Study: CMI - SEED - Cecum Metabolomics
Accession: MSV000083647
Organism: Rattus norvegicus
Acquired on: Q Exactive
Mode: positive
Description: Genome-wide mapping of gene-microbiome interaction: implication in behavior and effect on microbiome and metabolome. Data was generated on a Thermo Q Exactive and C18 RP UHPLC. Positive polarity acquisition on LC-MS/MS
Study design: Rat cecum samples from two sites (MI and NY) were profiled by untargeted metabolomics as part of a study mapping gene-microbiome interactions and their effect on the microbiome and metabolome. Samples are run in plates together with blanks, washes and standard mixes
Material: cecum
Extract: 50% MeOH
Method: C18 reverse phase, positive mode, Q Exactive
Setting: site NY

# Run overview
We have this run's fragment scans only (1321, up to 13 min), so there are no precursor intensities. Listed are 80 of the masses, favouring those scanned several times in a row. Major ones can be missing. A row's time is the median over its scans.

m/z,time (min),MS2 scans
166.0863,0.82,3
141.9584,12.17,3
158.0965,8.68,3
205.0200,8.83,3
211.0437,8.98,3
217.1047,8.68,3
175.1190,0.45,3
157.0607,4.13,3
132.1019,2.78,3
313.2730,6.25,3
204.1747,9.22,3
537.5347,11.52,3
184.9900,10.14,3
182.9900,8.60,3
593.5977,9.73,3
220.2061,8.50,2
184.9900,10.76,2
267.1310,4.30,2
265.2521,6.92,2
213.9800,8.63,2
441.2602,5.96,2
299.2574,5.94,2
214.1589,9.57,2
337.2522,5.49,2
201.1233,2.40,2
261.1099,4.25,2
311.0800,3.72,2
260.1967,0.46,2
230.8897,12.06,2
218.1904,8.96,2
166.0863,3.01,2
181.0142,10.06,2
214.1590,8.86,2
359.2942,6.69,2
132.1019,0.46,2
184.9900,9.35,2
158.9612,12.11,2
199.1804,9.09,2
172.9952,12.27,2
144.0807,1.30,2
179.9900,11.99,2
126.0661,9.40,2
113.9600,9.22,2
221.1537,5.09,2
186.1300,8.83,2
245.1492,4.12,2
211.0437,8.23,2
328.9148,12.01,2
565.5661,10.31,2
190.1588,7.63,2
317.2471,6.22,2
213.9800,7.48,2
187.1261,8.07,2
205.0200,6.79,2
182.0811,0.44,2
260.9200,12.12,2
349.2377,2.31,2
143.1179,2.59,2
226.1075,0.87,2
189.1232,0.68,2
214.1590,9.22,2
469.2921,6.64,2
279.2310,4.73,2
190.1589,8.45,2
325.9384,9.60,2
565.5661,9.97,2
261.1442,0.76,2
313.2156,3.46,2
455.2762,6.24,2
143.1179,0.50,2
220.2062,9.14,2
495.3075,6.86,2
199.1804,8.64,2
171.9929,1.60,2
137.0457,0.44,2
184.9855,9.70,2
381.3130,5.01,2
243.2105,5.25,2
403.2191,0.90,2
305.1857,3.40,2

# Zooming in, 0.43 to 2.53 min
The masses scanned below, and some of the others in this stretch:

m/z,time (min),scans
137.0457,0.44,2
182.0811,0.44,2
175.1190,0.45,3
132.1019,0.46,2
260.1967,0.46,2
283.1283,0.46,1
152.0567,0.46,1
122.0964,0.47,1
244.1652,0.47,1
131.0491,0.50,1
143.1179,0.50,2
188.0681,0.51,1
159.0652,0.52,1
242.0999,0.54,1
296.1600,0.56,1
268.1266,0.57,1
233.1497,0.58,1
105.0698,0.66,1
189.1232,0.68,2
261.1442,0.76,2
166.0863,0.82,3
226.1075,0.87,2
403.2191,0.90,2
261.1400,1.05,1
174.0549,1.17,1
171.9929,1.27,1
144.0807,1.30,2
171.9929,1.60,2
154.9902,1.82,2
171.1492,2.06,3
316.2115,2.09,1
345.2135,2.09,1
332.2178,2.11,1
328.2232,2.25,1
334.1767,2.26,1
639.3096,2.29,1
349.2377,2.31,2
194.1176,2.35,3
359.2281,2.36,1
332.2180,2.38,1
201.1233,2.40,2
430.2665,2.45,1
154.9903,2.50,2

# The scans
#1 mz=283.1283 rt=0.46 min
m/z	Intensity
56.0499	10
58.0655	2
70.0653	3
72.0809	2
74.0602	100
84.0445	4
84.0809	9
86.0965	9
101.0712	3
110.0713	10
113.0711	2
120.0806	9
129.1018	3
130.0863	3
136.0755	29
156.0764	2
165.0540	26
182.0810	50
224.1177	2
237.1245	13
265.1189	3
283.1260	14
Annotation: [M+H]+ of C13H18N2O5; probably Thr-Tyr, CC(O)C(N)C(=O)NC(Cc1ccc(O)cc1)C(=O)O or a near isomer.
Peak assignments:
  56.0499: C3H6N+
  74.0602: C3H8NO+
  84.0445: C4H6NO+
  84.0809: C5H10N+
  86.0965: C5H12N+
  120.0806: C8H10N+
  136.0755: C8H10NO+
  165.0540: C9H9O3+
  182.0810: C9H12NO3+
  283.1260: C13H19N2O5+ precursor

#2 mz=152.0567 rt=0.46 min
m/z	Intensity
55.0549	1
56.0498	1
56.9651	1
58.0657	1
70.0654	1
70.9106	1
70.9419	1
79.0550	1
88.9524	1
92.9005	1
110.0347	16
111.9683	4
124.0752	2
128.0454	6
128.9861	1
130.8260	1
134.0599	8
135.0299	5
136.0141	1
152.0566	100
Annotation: Ion formula C5H6N5O+; adduct and structure open. Likely class: Imidazopyrimidines. This scan alone may not settle the call.
Peak assignments:
  56.0498: C3H6N+ (loss of C2N4O)
  110.0347: C4H4N3O+ (loss of CH2N2)
  135.0299: C5H3N4O+ (loss of NH3)
  152.0566: C5H6N5O+ precursor

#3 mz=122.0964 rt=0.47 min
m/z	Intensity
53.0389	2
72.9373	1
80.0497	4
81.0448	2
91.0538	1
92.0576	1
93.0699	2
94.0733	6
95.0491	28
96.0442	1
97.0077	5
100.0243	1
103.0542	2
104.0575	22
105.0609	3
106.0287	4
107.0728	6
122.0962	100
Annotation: C8H12N+; most likely C8H11N as [M+H]+. No structure assigned.

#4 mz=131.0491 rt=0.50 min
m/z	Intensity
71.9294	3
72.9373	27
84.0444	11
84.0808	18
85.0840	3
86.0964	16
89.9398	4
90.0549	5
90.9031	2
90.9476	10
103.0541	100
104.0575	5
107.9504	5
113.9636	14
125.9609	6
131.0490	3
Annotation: Precursor loses CO to 103.0541. Small ions: 103.0541 C8H7+, 84.0808 C5H10N+. No confident formula. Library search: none.

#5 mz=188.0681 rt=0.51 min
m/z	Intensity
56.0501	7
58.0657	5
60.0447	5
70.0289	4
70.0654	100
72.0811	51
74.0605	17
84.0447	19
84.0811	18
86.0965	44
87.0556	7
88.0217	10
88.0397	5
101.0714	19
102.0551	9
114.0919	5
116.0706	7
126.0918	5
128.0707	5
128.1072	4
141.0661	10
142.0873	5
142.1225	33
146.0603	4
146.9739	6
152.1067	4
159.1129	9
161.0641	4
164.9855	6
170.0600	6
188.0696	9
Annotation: Ion formula probably C9H11NNaO2+. Possibly formed in the source.
Peak assignments:
  56.0501: C3H6N+
  58.0657: C3H8N+
  60.0447: C2H6NO+
  70.0289: C3H4NO+
  70.0654: C4H8N+
  74.0605: C3H8NO+
  84.0447: C4H6NO+
  84.0811: C5H10N+
  88.0397: C3H6NO2+
  102.0551: C4H8NO2+ (loss of C5H3Na)
  116.0706: C5H10NO2+ (loss of C4HNa)
  128.0707: C6H10NO2+ (loss of C3HNa)
  146.0603: C9H8NO+
  188.0696: C9H11NNaO2+ precursor

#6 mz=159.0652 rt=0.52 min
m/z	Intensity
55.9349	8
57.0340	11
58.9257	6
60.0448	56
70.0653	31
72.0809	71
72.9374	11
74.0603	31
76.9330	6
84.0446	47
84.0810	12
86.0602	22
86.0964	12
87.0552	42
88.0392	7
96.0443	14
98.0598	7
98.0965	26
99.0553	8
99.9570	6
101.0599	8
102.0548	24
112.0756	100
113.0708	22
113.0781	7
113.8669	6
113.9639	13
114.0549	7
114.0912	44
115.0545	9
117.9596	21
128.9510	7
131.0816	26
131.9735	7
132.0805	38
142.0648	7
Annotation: Small ions: 114.0549 C5H8NO2+, 113.0708 C5H9N2O+, 102.0548 C4H8NO2+, 101.0599 C5H9O2+, 99.0553 C4H7N2O+, 96.0443 C5H6NO+, 88.0392 C3H6NO2+, 87.0552 C3H7N2O+, 86.0602 C4H8NO+, 84.0446 C4H6NO+, 57.0340 C3H5O+. No confident formula. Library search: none.

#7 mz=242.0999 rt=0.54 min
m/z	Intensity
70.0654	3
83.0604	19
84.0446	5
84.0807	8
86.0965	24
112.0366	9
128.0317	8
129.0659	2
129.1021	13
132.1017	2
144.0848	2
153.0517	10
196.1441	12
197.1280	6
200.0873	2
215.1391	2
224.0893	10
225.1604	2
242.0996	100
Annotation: [M+Na]+ of C9H17NO5, probably pantothenic acid, CC(C)(CO)C(O)C(=O)NCCC(=O)O.
Peak assignments:
  70.0654: C4H8N+
  84.0446: C4H6NO+
  84.0807: C5H10N+
  86.0965: C5H12N+
  112.0366: C3H7NNaO2+
  128.0317: C3H7NNaO3+
  132.1017: C6H14NO2+
  153.0517: C6H10NaO3+ (loss of C3H7NO2)
  224.0893: C9H15NNaO4+ (loss of H2O)
  242.0996: C9H17NNaO5+ precursor
Ranked candidates for C9H17NO5 [M+Na]+:
  75% pantothenic acid, CC(C)(CO)C(O)C(=O)NCCC(=O)O
  25% not listed

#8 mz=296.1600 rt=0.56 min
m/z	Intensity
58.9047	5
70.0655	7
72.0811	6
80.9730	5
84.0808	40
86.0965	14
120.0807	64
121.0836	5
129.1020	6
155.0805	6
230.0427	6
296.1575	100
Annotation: Tentative formulas, best first: C14H22N3O4+ 0.84. If right, neutral C14H21N3O4, [M+H]+. Assuming C14H22N3O4+: fragment formulas: 155.0805 C7H11N2O2+, 129.1020 C6H13N2O+, 120.0807 C8H10N+, 86.0965 C5H12N+, 84.0808 C5H10N+, 72.0811 C4H10N+, 70.0655 C4H8N+. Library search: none.

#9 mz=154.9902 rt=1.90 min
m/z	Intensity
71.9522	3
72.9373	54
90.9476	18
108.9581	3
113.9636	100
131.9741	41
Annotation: Likely inorganic or metal-containing ion.

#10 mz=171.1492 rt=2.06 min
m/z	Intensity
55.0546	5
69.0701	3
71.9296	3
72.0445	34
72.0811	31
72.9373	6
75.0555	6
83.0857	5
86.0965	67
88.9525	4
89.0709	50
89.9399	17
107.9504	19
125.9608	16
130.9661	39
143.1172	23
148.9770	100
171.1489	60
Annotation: Ion formula probably C9H19N2O+.
Peak assignments:
  55.0546: C4H7+
  72.0445: C3H6NO+ (loss of C6H13N)
  72.0811: C4H10N+ (loss of C5H9NO)
  75.0555: C2H7N2O+ (loss of C7H12)
  83.0857: C6H11+ (loss of C3H8N2O)
  86.0965: C5H12N+ (loss of C4H7NO)
  89.0709: C3H9N2O+ (loss of C6H10)
  143.1172: C7H15N2O+ (loss of C2H4)
  171.1489: C9H19N2O+ precursor

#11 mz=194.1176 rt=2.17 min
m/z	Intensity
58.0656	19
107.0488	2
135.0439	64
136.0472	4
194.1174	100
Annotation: [M]+ of C11H16NO2; best candidate, uncertain: (4-carboxyphenyl)methyl-trimethylazanium, C[N+](C)(C)Cc1ccc(C(=O)O)cc1.
Peak assignments:
  58.0656: C3H8N+
  135.0439: C8H7O2+ (loss of C3H9N)
  194.1174: C11H16NO2+ precursor
Ranked candidates for C11H16NO2 [M]+:
  58% (4-carboxyphenyl)methyl-trimethylazanium, C[N+](C)(C)Cc1ccc(C(=O)O)cc1
  6% (3-carboxyphenyl)methyl-trimethylazanium, C[N+](C)(C)Cc1cccc(C(=O)O)c1
  36% not listed

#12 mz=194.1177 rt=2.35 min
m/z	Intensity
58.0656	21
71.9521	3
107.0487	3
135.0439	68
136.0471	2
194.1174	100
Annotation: [M]+ of C11H16NO2; best candidate, uncertain: (4-carboxyphenyl)methyl-trimethylazanium, C[N+](C)(C)Cc1ccc(C(=O)O)cc1.
Peak assignments:
  58.0656: C3H8N+
  107.0487: C7H7O+ (loss of C4H9NO)
  135.0439: C8H7O2+ (loss of C3H9N)
  194.1174: C11H16NO2+ precursor
Ranked candidates for C11H16NO2 [M]+:
  58% (4-carboxyphenyl)methyl-trimethylazanium, C[N+](C)(C)Cc1ccc(C(=O)O)cc1
  6% (3-carboxyphenyl)methyl-trimethylazanium, C[N+](C)(C)Cc1cccc(C(=O)O)c1
  36% not listed

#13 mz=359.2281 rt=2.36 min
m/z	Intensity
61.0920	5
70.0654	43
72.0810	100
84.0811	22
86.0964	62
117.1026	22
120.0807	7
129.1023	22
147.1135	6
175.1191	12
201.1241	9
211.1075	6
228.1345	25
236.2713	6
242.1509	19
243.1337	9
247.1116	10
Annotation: Tentatively Val-Gln-Ile, CCC(C)C(NC(=O)C(CCC(N)=O)NC(=O)C(N)C(C)C)C(=O)O or a related isomer (C16H30N4O5, [M+H]+).
Peak assignments:
  70.0654: C4H8N+
  72.0810: C4H10N+
  84.0811: C5H10N+
  86.0964: C5H12N+
  117.1026: C5H13N2O+
  120.0807: C8H10N+
  129.1023: C6H13N2O+
  147.1135: C6H15N2O2+
  175.1191: C6H15N4O2+
  201.1241: C9H17N2O3+
  211.1075: C10H15N2O3+
  228.1345: C10H18N3O3+
  243.1337: C11H19N2O4+
Ranked candidates for C16H30N4O5 [M+H]+:
  15% Val-Gln-Ile, CCC(C)C(NC(=O)C(CCC(N)=O)NC(=O)C(N)C(C)C)C(=O)O
  13% Val-Gln-Leu, CC(C)CC(NC(=O)C(CCC(N)=O)NC(=O)C(N)C(C)C)C(=O)O
  72% not listed

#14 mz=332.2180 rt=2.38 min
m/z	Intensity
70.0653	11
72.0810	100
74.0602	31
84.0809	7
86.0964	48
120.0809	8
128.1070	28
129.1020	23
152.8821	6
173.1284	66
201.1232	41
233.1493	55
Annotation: C15H30N3O5+; most likely C15H29N3O5 as [M+H]+. No structure assigned.
Peak assignments:
  70.0653: C4H8N+
  72.0810: C4H10N+
  74.0602: C3H8NO+
  84.0809: C5H10N+
  86.0964: C5H12N+
  120.0809: C8H10N+
  128.1070: C7H14NO+
  129.1020: C6H13N2O+
  173.1284: C8H17N2O2+
  201.1232: C9H17N2O3+
  233.1493: C10H21N2O4+ (loss of C5H9NO)
Ranked candidates for C15H29N3O5 [M+H]+:
  16% Val-Thr-Leu, CC(C)CC(NC(=O)C(NC(=O)C(N)C(C)C)C(C)O)C(=O)O
  6% Val-Thr-Ile, CCC(C)C(NC(=O)C(NC(=O)C(N)C(C)C)C(C)O)C(=O)O
  78% not listed

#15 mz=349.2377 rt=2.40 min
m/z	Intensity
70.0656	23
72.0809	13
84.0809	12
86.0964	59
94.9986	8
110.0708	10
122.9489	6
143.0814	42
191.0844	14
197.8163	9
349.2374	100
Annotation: Small ions: 143.0814 C6H11N2O2+, 110.0708 C5H8N3+, 86.0964 C5H12N+, 84.0809 C5H10N+, 72.0809 C4H10N+, 70.0656 C4H8N+. No confident formula. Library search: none.

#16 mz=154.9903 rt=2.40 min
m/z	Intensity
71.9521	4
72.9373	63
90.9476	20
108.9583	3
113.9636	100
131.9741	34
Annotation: Likely inorganic or metal-containing ion.

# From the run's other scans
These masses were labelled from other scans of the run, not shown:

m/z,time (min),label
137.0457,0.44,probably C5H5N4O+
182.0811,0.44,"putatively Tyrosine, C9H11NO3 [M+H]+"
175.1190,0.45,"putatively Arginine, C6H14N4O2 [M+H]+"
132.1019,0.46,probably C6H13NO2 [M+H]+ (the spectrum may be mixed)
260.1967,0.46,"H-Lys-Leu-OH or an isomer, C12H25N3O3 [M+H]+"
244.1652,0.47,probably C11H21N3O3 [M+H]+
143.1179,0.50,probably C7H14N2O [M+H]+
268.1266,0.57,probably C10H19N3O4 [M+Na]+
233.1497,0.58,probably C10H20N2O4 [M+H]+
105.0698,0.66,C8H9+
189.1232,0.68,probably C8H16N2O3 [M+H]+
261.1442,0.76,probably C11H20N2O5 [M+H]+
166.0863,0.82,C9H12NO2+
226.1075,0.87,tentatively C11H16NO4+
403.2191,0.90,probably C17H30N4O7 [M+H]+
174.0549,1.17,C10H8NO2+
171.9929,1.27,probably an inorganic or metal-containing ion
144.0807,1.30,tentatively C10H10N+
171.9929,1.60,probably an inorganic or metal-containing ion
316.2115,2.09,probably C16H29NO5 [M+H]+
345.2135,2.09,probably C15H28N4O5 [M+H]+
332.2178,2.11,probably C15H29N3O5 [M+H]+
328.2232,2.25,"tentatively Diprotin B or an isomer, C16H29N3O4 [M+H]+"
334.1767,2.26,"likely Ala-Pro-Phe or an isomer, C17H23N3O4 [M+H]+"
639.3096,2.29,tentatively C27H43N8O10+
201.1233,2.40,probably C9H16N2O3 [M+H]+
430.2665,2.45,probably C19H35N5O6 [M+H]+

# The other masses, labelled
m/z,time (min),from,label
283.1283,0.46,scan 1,"likely Thr-Tyr or an isomer, C13H18N2O5 [M+H]+"
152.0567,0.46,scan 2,probably C5H6N5O+
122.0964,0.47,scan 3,probably C8H11N [M+H]+
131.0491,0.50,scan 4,unlabelled
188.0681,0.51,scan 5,tentatively C9H11NNaO2+
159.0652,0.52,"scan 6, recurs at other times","unlabelled (perhaps background, or a peak's tail)"
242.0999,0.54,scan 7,"likely pantothenic acid, C9H17NO5 [M+Na]+"
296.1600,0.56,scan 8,unlabelled
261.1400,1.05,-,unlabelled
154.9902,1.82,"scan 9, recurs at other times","probably an inorganic or metal-containing ion (perhaps background, or a peak's tail)"
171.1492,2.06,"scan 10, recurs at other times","tentatively C9H19N2O+ (perhaps background, or a peak's tail)"
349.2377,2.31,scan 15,unlabelled
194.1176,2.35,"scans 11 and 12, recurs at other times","tentatively (4-carboxyphenyl)methyl-trimethylazanium, C11H16NO2 [M]+, usually a lab contaminant (perhaps background, or a peak's tail)"
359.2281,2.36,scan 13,"tentatively Val-Gln-Ile or an isomer, C16H30N4O5 [M+H]+"
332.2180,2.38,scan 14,probably C15H29N3O5 [M+H]+
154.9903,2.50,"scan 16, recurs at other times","probably an inorganic or metal-containing ion (perhaps background, or a peak's tail)"